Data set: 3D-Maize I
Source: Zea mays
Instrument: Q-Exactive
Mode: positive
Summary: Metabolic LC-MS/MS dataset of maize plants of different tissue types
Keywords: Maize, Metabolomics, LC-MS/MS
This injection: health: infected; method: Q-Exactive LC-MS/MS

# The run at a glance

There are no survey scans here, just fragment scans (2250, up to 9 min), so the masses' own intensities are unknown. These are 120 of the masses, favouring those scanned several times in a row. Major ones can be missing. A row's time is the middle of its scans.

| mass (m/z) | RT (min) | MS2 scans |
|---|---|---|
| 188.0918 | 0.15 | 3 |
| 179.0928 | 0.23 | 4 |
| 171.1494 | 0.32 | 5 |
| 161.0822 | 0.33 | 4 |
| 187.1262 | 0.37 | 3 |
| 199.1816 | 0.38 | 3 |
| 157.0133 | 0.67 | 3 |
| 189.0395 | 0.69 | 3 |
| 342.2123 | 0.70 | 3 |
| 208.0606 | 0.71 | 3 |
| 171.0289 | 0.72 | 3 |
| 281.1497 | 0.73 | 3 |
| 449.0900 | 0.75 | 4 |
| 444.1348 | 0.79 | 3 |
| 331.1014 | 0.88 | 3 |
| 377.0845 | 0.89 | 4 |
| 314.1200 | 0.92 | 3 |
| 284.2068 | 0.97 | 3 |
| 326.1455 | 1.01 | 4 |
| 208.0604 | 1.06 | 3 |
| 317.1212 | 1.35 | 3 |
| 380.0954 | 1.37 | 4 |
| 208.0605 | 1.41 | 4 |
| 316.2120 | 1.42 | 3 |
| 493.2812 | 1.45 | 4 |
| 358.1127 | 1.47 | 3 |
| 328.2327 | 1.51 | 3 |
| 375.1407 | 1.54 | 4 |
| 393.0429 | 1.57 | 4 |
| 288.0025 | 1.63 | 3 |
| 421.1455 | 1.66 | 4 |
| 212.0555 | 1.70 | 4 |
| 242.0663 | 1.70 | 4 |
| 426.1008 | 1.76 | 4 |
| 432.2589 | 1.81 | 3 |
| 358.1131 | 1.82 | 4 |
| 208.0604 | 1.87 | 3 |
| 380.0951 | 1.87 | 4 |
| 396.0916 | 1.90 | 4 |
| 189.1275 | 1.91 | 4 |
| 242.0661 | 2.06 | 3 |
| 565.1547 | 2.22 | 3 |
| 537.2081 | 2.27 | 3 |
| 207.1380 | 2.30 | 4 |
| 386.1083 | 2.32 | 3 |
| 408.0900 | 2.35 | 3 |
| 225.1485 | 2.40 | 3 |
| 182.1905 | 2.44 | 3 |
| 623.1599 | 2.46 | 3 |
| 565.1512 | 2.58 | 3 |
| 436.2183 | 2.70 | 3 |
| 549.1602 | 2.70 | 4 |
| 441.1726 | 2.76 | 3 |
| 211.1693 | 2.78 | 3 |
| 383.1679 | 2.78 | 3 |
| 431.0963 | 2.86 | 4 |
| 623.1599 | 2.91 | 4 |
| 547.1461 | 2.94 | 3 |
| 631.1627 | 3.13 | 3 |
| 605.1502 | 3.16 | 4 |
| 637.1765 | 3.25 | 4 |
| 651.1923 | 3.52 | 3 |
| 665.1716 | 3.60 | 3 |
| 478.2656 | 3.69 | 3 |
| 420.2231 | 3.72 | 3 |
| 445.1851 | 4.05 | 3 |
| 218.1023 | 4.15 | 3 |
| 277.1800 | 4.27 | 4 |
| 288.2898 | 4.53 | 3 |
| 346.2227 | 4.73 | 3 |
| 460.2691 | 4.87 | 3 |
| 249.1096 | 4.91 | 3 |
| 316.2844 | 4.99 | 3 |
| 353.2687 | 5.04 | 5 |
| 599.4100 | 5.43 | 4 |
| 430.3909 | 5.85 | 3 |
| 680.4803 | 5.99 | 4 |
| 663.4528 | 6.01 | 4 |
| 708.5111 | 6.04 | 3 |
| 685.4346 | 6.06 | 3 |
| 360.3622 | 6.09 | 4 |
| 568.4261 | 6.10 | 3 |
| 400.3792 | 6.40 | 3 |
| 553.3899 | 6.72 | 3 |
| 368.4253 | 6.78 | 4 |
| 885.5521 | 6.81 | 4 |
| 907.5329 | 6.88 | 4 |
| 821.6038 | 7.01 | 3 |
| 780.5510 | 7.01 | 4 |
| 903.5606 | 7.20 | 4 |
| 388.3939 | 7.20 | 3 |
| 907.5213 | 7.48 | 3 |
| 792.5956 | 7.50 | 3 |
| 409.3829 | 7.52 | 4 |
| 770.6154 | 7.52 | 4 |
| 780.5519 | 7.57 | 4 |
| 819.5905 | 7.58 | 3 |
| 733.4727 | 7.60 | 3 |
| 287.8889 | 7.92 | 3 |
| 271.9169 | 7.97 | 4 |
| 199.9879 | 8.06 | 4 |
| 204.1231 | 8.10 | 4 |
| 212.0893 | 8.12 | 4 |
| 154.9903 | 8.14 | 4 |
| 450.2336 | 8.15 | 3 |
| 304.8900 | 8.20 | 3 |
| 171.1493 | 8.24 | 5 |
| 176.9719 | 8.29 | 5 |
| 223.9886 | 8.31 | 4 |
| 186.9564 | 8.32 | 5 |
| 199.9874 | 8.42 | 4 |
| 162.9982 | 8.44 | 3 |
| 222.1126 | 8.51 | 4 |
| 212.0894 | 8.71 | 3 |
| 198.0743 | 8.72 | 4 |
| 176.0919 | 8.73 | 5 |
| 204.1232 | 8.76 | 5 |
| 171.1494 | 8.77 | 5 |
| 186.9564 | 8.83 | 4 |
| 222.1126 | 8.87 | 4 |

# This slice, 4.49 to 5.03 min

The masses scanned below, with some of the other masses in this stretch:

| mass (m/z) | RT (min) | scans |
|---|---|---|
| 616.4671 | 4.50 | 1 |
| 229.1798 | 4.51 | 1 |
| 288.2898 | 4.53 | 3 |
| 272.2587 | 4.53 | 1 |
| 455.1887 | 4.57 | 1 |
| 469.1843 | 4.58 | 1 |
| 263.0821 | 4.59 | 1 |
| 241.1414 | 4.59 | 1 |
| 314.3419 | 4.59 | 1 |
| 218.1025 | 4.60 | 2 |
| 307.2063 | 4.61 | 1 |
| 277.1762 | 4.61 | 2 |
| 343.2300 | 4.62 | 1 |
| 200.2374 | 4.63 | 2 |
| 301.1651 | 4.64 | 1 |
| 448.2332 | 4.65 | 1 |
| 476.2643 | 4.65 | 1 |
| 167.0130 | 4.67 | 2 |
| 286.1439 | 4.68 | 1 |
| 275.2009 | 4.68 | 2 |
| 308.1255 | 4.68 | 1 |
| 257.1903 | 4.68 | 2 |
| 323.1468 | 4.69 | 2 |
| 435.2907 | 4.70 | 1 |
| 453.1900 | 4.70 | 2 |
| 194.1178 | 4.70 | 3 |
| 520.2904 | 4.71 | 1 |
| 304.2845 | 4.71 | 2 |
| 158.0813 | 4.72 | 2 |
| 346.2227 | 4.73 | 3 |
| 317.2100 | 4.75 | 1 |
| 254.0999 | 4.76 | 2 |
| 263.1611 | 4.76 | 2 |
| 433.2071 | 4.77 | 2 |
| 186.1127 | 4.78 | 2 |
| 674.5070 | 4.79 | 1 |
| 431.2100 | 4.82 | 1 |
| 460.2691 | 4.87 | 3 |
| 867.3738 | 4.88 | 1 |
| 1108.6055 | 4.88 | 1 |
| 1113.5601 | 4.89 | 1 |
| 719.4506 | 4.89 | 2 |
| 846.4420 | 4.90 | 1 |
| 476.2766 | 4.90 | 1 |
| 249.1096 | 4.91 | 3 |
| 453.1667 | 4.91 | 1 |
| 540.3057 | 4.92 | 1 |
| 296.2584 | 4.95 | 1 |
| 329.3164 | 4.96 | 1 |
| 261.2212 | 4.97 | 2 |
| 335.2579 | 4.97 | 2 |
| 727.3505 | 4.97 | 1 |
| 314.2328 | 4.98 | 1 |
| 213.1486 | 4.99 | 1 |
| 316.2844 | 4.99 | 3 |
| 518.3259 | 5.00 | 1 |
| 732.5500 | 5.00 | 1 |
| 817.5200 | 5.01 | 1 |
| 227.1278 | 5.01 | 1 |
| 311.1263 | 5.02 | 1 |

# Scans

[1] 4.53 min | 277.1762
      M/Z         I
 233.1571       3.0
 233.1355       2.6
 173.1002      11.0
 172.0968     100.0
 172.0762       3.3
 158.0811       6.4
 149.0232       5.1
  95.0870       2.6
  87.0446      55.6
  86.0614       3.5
Best ion formula, uncertain: C12H25N2O5+. Confidence 0.90.
Fragment ions: 172.0968 = C8H14NO3+ loss of C4H11NO2; 158.0811 = C7H12NO3+ loss of C5H13NO2; 149.0232 = C8H5O3+; 87.0446 = C4H7O2+ loss of C8H18N2O3

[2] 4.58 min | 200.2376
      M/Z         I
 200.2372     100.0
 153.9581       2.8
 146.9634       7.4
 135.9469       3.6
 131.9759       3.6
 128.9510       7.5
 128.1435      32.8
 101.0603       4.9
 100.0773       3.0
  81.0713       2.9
Best ion formula, uncertain: C13H30N+. The call may need more than this one scan. Confidence 0.64.
Fragment ions: 200.2372 = C13H30N+ precursor; 128.1435 = C8H18N+ loss of C5H12

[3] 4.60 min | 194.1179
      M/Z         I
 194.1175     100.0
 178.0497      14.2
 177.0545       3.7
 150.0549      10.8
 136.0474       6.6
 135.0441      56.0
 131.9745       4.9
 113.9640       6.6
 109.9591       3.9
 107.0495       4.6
Likely formula C11H15NO2 ([M+H]+, ion C11H16NO2+). Confidence 0.72.
Fragment ions: 194.1175 = C11H16NO2+ precursor; 150.0549 = C8H8NO2+ loss of C3H8; 135.0441 = C8H7O2+ loss of C3H9N; 107.0495 = C7H7O+ loss of C4H9NO

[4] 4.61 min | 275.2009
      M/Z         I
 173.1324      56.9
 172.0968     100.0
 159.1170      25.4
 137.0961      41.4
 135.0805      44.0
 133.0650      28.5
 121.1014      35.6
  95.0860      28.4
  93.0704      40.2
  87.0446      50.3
Likely formula C18H26O2 ([M+H]+, ion C18H27O2+). Confidence 0.73.
Fragment ions: 173.1324 = C13H17+ loss of C5H10O2; 159.1170 = C12H15+ loss of C6H12O2; 137.0961 = C9H13O+ loss of C9H14O; 135.0805 = C9H11O+ loss of C9H16O; 133.0650 = C9H9O+ loss of C9H18O; 121.1014 = C9H13+ loss of C9H14O2; 95.0860 = C7H11+ loss of C11H16O2; 93.0704 = C7H9+ loss of C11H18O2; 87.0446 = C4H7O2+ loss of C14H20

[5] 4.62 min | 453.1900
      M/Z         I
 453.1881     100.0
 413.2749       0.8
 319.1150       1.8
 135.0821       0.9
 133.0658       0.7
Best ion formula, uncertain: C24H30NaO7+. This scan alone may not settle the call. Confidence 0.89.
Fragment ions: 453.1881 = C24H30NaO7+ precursor; 319.1150 = C15H20NaO6+ loss of C9H10O; 133.0658 = C9H9O+

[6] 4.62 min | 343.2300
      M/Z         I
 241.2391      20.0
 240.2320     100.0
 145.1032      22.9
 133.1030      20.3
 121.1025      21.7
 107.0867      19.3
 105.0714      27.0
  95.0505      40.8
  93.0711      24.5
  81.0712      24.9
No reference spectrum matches. No formula scored well.

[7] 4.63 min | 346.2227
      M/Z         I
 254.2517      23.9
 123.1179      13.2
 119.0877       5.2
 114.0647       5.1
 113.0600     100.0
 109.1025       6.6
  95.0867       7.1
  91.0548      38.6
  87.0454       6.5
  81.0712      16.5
Likely formula C17H28O6 ([M+NH4]+, ion C17H32NO6+). Confidence 0.73.
Fragment ions: 123.1179 = C9H15+; 113.0600 = C6H9O2+; 91.0548 = C7H7+
Structure candidates for C17H28O6 [M+NH4]+, most likely first: C=C(C)C(=O)OCCOCCCCCOCCOC(=O)C(=C)C (in silico) (0.08); C=C(C)C(=O)OCCOCC(C)(C)COCCOC(=O)C(=C)C (0.03); not listed (0.89)

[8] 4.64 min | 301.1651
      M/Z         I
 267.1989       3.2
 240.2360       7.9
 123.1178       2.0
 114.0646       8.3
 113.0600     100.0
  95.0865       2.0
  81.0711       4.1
Best ion formula, uncertain: C15H25O6+. This ion alone may not settle the call. Confidence 0.78.
Fragment ions: 113.0600 = C6H9O2+ loss of C9H16O4

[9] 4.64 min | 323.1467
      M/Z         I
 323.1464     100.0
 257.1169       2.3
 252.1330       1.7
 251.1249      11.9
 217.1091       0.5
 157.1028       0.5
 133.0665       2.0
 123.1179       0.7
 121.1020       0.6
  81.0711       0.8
Best ion formula, uncertain: C15H24NaO6+. This scan alone may not settle the call. Confidence 0.73.
Fragment ions: 323.1464 = C15H24NaO6+ precursor; 251.1249 = C12H20NaO4+ loss of C3H4O2; 123.1179 = C9H15+; 121.1020 = C9H13+

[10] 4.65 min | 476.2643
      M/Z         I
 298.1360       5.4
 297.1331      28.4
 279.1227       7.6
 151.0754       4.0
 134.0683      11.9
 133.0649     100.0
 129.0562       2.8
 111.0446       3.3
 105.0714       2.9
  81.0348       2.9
Best ion formula, uncertain: C26H38NO7+. Confidence 0.52.
Fragment ions: 297.1331 = C15H21O6+ loss of C11H17NO; 279.1227 = C15H19O5+ loss of C11H19NO2; 133.0649 = C9H9O+

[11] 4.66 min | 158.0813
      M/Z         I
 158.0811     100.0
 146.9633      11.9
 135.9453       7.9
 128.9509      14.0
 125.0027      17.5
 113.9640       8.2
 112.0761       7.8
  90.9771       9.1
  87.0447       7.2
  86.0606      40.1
Likely inorganic or metal-containing ion. This scan alone may not settle the call. Confidence 0.78.

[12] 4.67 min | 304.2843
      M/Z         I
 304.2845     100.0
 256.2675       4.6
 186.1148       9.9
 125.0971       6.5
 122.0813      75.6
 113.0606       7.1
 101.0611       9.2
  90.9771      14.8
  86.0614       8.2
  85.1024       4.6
Best ion formula, uncertain: C17H38NO3+. This scan alone may not settle the call. Confidence 0.89.
Fragment ions: 304.2845 = C17H38NO3+ precursor; 125.0971 = C8H13O+; 122.0813 = C4H12NO3+ loss of C13H26; 113.0606 = C6H9O2+; 85.1024 = C6H13+

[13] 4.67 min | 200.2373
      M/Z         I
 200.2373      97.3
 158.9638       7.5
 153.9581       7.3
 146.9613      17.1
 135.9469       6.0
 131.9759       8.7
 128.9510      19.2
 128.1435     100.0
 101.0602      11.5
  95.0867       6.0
Best ion formula, uncertain: C13H30N+. The call may need more than this one scan. Confidence 0.73.
Fragment ions: 200.2373 = C13H30N+ precursor; 128.1435 = C8H18N+ loss of C5H12

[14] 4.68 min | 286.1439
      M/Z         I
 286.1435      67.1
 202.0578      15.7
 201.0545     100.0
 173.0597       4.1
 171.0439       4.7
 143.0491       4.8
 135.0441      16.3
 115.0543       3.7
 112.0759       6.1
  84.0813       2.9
[M+H]+ of Piperine (C17H19NO3); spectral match. O=C(C=CC=Cc1ccc2c(c1)OCO2)N1CCCCC1. Compound class: Alkaloids and derivatives.
Fragment ions: 286.1435 = C17H20NO3+ precursor; 201.0545 = C12H9O3+ from *C(=O)C=CC=Cc1ccc2c(c1)OCO2; 173.0597 = C11H9O2+ from *C=CC=Cc1ccc2c(c1)OCO2; 171.0439 = C11H7O2+ loss of C6H13NO; 143.0491 = C10H7O+ loss of C7H13NO2; 135.0441 = C8H7O2+ loss of C9H13NO; 115.0543 = C9H7+ loss of C8H13NO3; 112.0759 = C6H10NO+ from *C(=O)N1CCCCC1; 84.0813 = C5H10N+ tetrahydropyridinium (piperidine type)

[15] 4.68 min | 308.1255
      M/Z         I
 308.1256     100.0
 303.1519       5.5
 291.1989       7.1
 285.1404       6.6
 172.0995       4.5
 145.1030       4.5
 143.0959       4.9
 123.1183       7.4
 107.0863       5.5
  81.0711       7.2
Appears at about the same time as scan 14, and together they fit one molecule, C17H19NO3, as [M+H]+ there and [M+Na]+ here. The ion is then C17H19NNaO3+.

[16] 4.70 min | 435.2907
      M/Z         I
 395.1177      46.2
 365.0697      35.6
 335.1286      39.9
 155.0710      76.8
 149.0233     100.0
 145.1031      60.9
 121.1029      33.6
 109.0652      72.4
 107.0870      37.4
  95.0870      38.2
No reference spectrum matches. No formula scored well. By mass alone: 155.0710 C8H11O3+, 109.0652 C7H9O+.

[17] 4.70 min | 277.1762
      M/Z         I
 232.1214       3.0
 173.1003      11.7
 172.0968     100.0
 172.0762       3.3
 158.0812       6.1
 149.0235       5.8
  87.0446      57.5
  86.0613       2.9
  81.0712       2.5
Best ion formula, uncertain: C12H25N2O5+. Confidence 0.90.
Fragment ions: 172.0968 = C8H14NO3+ loss of C4H11NO2; 158.0812 = C7H12NO3+ loss of C5H13NO2; 149.0235 = C8H5O3+; 87.0446 = C4H7O2+ loss of C8H18N2O3

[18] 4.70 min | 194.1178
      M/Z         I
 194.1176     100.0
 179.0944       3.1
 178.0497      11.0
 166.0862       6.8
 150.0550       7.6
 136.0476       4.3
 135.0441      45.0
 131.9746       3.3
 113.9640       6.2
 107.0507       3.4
Likely formula C11H15NO2 ([M+H]+, ion C11H16NO2+). Confidence 0.70.
Fragment ions: 194.1176 = C11H16NO2+ precursor; 166.0862 = C9H12NO2+ loss of C2H4; 150.0550 = C8H8NO2+ loss of C3H8; 135.0441 = C8H7O2+ loss of C3H9N

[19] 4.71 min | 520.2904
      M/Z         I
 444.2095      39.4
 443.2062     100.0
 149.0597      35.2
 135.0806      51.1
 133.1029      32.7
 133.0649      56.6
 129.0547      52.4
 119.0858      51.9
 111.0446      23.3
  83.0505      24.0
Likely formula C28H38O8 ([M+NH4]+, ion C28H42NO8+). Confidence 0.77.
Fragment ions: 443.2062 = C25H31O7+; 149.0597 = C9H9O2+; 135.0806 = C9H11O+; 133.0649 = C9H9O+; 129.0547 = C6H9O3+; 119.0858 = C9H11+; 111.0446 = C6H7O2+

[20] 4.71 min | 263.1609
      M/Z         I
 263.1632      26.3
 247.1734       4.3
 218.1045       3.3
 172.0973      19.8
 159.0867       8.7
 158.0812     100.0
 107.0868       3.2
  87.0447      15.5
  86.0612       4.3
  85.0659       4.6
Best ion formula, uncertain: C11H23N2O5+. Confidence 0.80.
Fragment ions: 263.1632 = C11H23N2O5+ precursor; 172.0973 = C8H14NO3+ loss of C3H9NO2; 158.0812 = C7H12NO3+ loss of C4H11NO2; 87.0447 = C4H7O2+ loss of C7H16N2O3; 85.0659 = C5H9O+ loss of C6H14N2O4
Structure candidates, most likely first: NCCOCCOCCNC(=O)CCCC(=O)O as [M+H]+ (0.06); 2-(butanoylamino)-5-ethoxy-5-oxopentanoic acid, CCCC(=O)NC(CCC(=O)OCC)C(=O)O as [M+NH4]+ (0.06); not listed (0.88)

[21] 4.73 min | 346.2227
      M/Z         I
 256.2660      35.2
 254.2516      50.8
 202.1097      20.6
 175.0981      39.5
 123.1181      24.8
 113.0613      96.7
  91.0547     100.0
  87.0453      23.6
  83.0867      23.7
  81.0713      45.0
Best ion formula, uncertain: C17H32NO6+.

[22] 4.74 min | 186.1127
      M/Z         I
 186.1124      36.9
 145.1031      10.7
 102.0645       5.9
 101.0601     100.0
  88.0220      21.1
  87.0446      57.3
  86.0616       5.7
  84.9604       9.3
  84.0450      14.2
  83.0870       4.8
Best ion formula, uncertain: C9H16NO3+. Confidence 0.78.
Fragment ions: 186.1124 = C9H16NO3+ precursor; 101.0601 = C5H9O2+ loss of C4H7NO; 87.0446 = C4H7O2+ loss of C5H9NO; 84.0450 = C4H6NO+ loss of C5H10O2

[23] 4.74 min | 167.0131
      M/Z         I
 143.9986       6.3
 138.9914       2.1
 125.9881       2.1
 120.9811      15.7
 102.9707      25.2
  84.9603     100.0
Likely inorganic or metal-containing ion. Confidence 0.80.

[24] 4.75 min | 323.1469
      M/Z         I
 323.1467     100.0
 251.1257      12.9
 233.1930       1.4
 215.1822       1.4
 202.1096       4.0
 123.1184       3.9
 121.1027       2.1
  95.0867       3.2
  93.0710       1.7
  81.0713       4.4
Best ion formula, uncertain: C15H24NaO6+. This scan alone may not settle the call.

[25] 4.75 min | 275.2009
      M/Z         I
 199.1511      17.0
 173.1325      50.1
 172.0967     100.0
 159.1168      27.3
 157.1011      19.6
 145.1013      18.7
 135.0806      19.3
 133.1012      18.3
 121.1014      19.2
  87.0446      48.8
Likely formula C18H26O2 ([M+H]+, ion C18H27O2+). Confidence 0.73.
Fragment ions: 173.1325 = C13H17+ loss of C5H10O2; 159.1168 = C12H15+ loss of C6H12O2; 157.1011 = C12H13+ loss of C6H14O2; 145.1013 = C11H13+ loss of C7H14O2; 135.0806 = C9H11O+ loss of C9H16O; 133.1012 = C10H13+ loss of C8H14O2; 121.1014 = C9H13+ loss of C9H14O2; 87.0446 = C4H7O2+ loss of C14H20

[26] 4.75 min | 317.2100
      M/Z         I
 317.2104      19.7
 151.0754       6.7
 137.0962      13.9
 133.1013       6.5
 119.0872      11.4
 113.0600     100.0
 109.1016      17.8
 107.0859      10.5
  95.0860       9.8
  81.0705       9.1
Best ion formula, uncertain: C20H29O3+. Confidence 0.79.
Fragment ions: 317.2104 = C20H29O3+ precursor; 151.0754 = C9H11O2+ loss of C11H18O; 137.0962 = C9H13O+ loss of C11H16O2; 133.1013 = C10H13+ loss of C10H16O3; 113.0600 = C6H9O2+; 109.1016 = C8H13+; 107.0859 = C8H11+; 95.0860 = C7H11+; 81.0705 = C6H9+

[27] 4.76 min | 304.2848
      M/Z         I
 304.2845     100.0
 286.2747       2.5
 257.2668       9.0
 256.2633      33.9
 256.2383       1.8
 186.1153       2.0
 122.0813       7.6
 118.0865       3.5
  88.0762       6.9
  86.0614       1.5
Tentatively N,N-bis(2-hydroxyethyl)tridecan-1-amine oxide, CCCCCCCCCCCCC[N+]([O-])(CCO)CCO or a related isomer (C17H37NO3, [M+H]+). Confidence 0.67. Likely class: Organonitrogen compounds.
Fragment ions: 304.2845 = C17H38NO3+ precursor; 286.2747 = C17H36NO2+ loss of H2O; 256.2633 = C16H34NO+ loss of CH4O2; 122.0813 = C4H12NO3+ loss of C13H26; 118.0865 = C5H12NO2+ loss of C12H26O; 88.0762 = C4H10NO+

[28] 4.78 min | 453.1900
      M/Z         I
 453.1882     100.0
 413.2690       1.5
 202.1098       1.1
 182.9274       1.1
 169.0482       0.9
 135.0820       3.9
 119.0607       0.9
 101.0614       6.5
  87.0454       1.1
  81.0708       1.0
Best ion formula, uncertain: C24H30NaO7+. This scan alone may not settle the call.

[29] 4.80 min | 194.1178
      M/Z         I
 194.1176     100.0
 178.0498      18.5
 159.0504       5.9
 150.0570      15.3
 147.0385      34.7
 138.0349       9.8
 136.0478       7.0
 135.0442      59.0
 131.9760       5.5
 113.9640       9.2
The ion is C11H16NO2+.

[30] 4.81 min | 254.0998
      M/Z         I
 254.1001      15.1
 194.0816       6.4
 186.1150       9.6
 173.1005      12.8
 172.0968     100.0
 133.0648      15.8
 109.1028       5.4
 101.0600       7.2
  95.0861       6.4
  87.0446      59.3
Tentatively 2-[acetyl(2-acetyloxyethyl)amino]ethyl acetate, CC(=O)OCCN(CCOC(C)=O)C(C)=O (C10H17NO5, [M+Na]+). Confidence 0.62.
Fragment ions: 254.1001 = C10H17NNaO5+ precursor; 194.0816 = C10H12NO3+; 172.0968 = C8H14NO3+ loss of C2H3NaO2; 133.0648 = C9H9O+; 101.0600 = C5H9O2+ loss of C5H8NNaO3; 95.0861 = C7H11+ loss of C3H6NNaO5; 87.0446 = C4H7O2+ loss of C6H10NNaO3
Structure candidates for C10H17NO5 [M+Na]+, most likely first: 2-[acetyl(2-acetyloxyethyl)amino]ethyl acetate, CC(=O)OCCN(CCOC(C)=O)C(C)=O (0.62); not listed (0.38)

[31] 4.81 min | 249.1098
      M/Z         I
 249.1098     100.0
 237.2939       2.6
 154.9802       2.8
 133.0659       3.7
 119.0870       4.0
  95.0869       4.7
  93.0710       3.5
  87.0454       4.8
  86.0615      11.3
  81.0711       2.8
Best ion formula, uncertain: C12H18NaO4+. This scan alone may not settle the call.

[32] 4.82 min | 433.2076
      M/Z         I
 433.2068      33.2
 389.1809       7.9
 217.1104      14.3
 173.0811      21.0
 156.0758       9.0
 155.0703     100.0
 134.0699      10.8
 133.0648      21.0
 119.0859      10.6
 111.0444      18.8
Tentatively 1,4,7,14,17,20-hexaoxacyclohexacosane-8,13,21,26-tetrone, O=C1CCCCC(=O)OCCOCCOC(=O)CCCCC(=O)OCCOCCO1 (C20H32O10, [M+H]+). Confidence 0.63. Likely class: Carboxylic acids and derivatives.
Fragment ions: 433.2068 = C20H33O10+ precursor; 389.1809 = C18H29O9+ loss of C2H4O; 173.0811 = C8H13O4+; 155.0703 = C8H11O3+; 133.0648 = C9H9O+; 119.0859 = C9H11+; 111.0444 = C6H7O2+
Structure candidates for C20H32O10 [M+H]+, most likely first: 1,4,7,14,17,20-hexaoxacyclohexacosane-8,13,21,26-tetrone, O=C1CCCCC(=O)OCCOCCOC(=O)CCCCC(=O)OCCOCCO1 (0.63); not listed (0.37)

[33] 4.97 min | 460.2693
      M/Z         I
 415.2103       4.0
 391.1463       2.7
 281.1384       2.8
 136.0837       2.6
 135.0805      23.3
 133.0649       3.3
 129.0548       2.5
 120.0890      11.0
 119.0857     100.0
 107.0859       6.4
Likely formula C26H34O6 ([M+NH4]+, ion C26H38NO6+). This scan alone may not settle the call. Confidence 0.76.
Fragment ions: 135.0805 = C9H11O+; 119.0857 = C9H11+; 107.0859 = C8H11+

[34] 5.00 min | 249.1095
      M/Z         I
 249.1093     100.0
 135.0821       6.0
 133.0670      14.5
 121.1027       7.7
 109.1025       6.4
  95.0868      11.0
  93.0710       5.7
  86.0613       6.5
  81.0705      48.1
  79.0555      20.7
Best ion formula, uncertain: C12H18NaO4+.

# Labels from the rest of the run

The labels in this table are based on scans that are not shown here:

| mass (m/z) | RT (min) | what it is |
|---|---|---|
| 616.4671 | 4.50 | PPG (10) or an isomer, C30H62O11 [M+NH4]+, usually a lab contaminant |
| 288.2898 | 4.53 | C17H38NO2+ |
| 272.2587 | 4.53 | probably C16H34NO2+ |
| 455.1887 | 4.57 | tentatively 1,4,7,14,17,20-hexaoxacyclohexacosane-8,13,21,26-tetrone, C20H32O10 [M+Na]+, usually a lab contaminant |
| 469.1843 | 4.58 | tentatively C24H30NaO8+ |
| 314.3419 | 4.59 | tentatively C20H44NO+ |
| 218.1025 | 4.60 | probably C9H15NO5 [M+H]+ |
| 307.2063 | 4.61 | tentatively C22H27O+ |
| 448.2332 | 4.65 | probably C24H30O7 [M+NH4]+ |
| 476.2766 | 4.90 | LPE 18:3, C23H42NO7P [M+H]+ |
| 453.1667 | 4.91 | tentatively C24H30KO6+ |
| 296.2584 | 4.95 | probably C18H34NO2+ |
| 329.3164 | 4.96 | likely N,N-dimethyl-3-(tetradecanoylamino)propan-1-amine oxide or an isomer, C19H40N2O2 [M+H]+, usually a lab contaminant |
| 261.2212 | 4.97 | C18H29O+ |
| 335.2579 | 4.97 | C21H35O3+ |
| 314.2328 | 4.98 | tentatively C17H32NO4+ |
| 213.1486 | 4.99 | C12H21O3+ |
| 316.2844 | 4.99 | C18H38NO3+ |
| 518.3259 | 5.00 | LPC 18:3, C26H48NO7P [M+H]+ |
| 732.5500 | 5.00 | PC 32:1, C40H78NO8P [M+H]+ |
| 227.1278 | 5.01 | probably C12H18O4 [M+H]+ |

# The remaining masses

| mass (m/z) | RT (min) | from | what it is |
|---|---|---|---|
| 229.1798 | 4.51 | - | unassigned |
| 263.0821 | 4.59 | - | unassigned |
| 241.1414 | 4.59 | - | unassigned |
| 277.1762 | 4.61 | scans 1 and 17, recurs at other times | tentatively C12H25N2O5+ (perhaps background, or a peak's tail) |
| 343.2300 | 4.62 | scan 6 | unassigned |
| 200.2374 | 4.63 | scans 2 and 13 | tentatively C13H30N+ |
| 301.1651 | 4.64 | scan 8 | tentatively C15H25O6+ |
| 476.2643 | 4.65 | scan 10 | tentatively C26H38NO7+ |
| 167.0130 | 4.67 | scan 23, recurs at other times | probably an inorganic or metal-containing ion (perhaps background, or a peak's tail) |
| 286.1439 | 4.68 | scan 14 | putatively Piperine, C17H19NO3 [M+H]+ |
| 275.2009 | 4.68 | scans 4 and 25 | probably C18H26O2 [M+H]+ |
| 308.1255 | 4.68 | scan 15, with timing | probably [M+Na]+ of the molecule that gives 286.1439 (putatively Piperine) |
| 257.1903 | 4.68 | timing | probably [M+H-H2O]+ of the molecule that gives 275.2009 (C18H26O2) |
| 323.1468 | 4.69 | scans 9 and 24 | tentatively C15H24NaO6+ |
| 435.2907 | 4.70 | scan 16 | unassigned |
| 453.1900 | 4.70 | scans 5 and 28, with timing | probably [M+Na]+ of the molecule that gives 448.2332 (C24H30O7) |
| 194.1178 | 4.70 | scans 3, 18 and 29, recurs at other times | probably C11H15NO2 [M+H]+ (perhaps background, or a peak's tail) |
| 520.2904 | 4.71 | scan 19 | probably C28H38O8 [M+NH4]+ |
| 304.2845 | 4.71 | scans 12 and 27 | tentatively N,N-bis(2-hydroxyethyl)tridecan-1-amine oxide or an isomer, C17H37NO3 [M+H]+, usually a lab contaminant |
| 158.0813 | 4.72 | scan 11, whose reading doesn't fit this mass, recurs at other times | unassigned (perhaps background, or a peak's tail) |
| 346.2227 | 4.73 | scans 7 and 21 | probably C17H28O6 [M+NH4]+ |
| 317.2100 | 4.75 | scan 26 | tentatively C20H29O3+ |
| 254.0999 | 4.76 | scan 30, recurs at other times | tentatively 2-[acetyl(2-acetyloxyethyl)amino]ethyl acetate, C10H17NO5 [M+Na]+, usually a lab contaminant (perhaps background, or a peak's tail) |
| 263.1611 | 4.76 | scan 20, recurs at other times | tentatively C11H23N2O5+ (perhaps background, or a peak's tail) |
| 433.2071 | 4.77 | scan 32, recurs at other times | tentatively 1,4,7,14,17,20-hexaoxacyclohexacosane-8,13,21,26-tetrone, C20H32O10 [M+H]+, usually a lab contaminant (perhaps background, or a peak's tail) |
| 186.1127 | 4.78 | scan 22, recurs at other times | tentatively C9H16NO3+ (perhaps background, or a peak's tail) |
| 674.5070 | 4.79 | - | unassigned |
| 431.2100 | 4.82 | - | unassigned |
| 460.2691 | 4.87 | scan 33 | probably C26H34O6 [M+NH4]+ |
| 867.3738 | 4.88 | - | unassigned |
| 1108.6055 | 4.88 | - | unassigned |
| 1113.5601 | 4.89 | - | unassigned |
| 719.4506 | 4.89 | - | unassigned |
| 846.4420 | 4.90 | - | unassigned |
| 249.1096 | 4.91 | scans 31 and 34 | tentatively C12H18NaO4+ |
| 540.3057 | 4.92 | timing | probably [M+Na]+ of the molecule that gives 518.3259 (LPC 18:3) |
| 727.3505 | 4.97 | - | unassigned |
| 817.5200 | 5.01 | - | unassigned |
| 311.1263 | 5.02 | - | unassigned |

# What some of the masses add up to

- At 4.65 min, 2 masses probably come from one molecule, C24H30O7: 448.2332 [M+NH4]+ and 453.1900 [M+Na]+.
- At 4.68 min, 2 masses probably come from one molecule, putatively Piperine (C17H19NO3): 286.1439 [M+H]+ and 308.1255 [M+Na]+.
- At 4.68 min, 2 masses probably come from one molecule, C18H26O2: 275.2009 [M+H]+ and 257.1903 [M+H-H2O]+.
- At 5.00 min, 2 masses probably come from one molecule, LPC 18:3 (C26H48NO7P): 518.3259 [M+H]+ and 540.3057 [M+Na]+.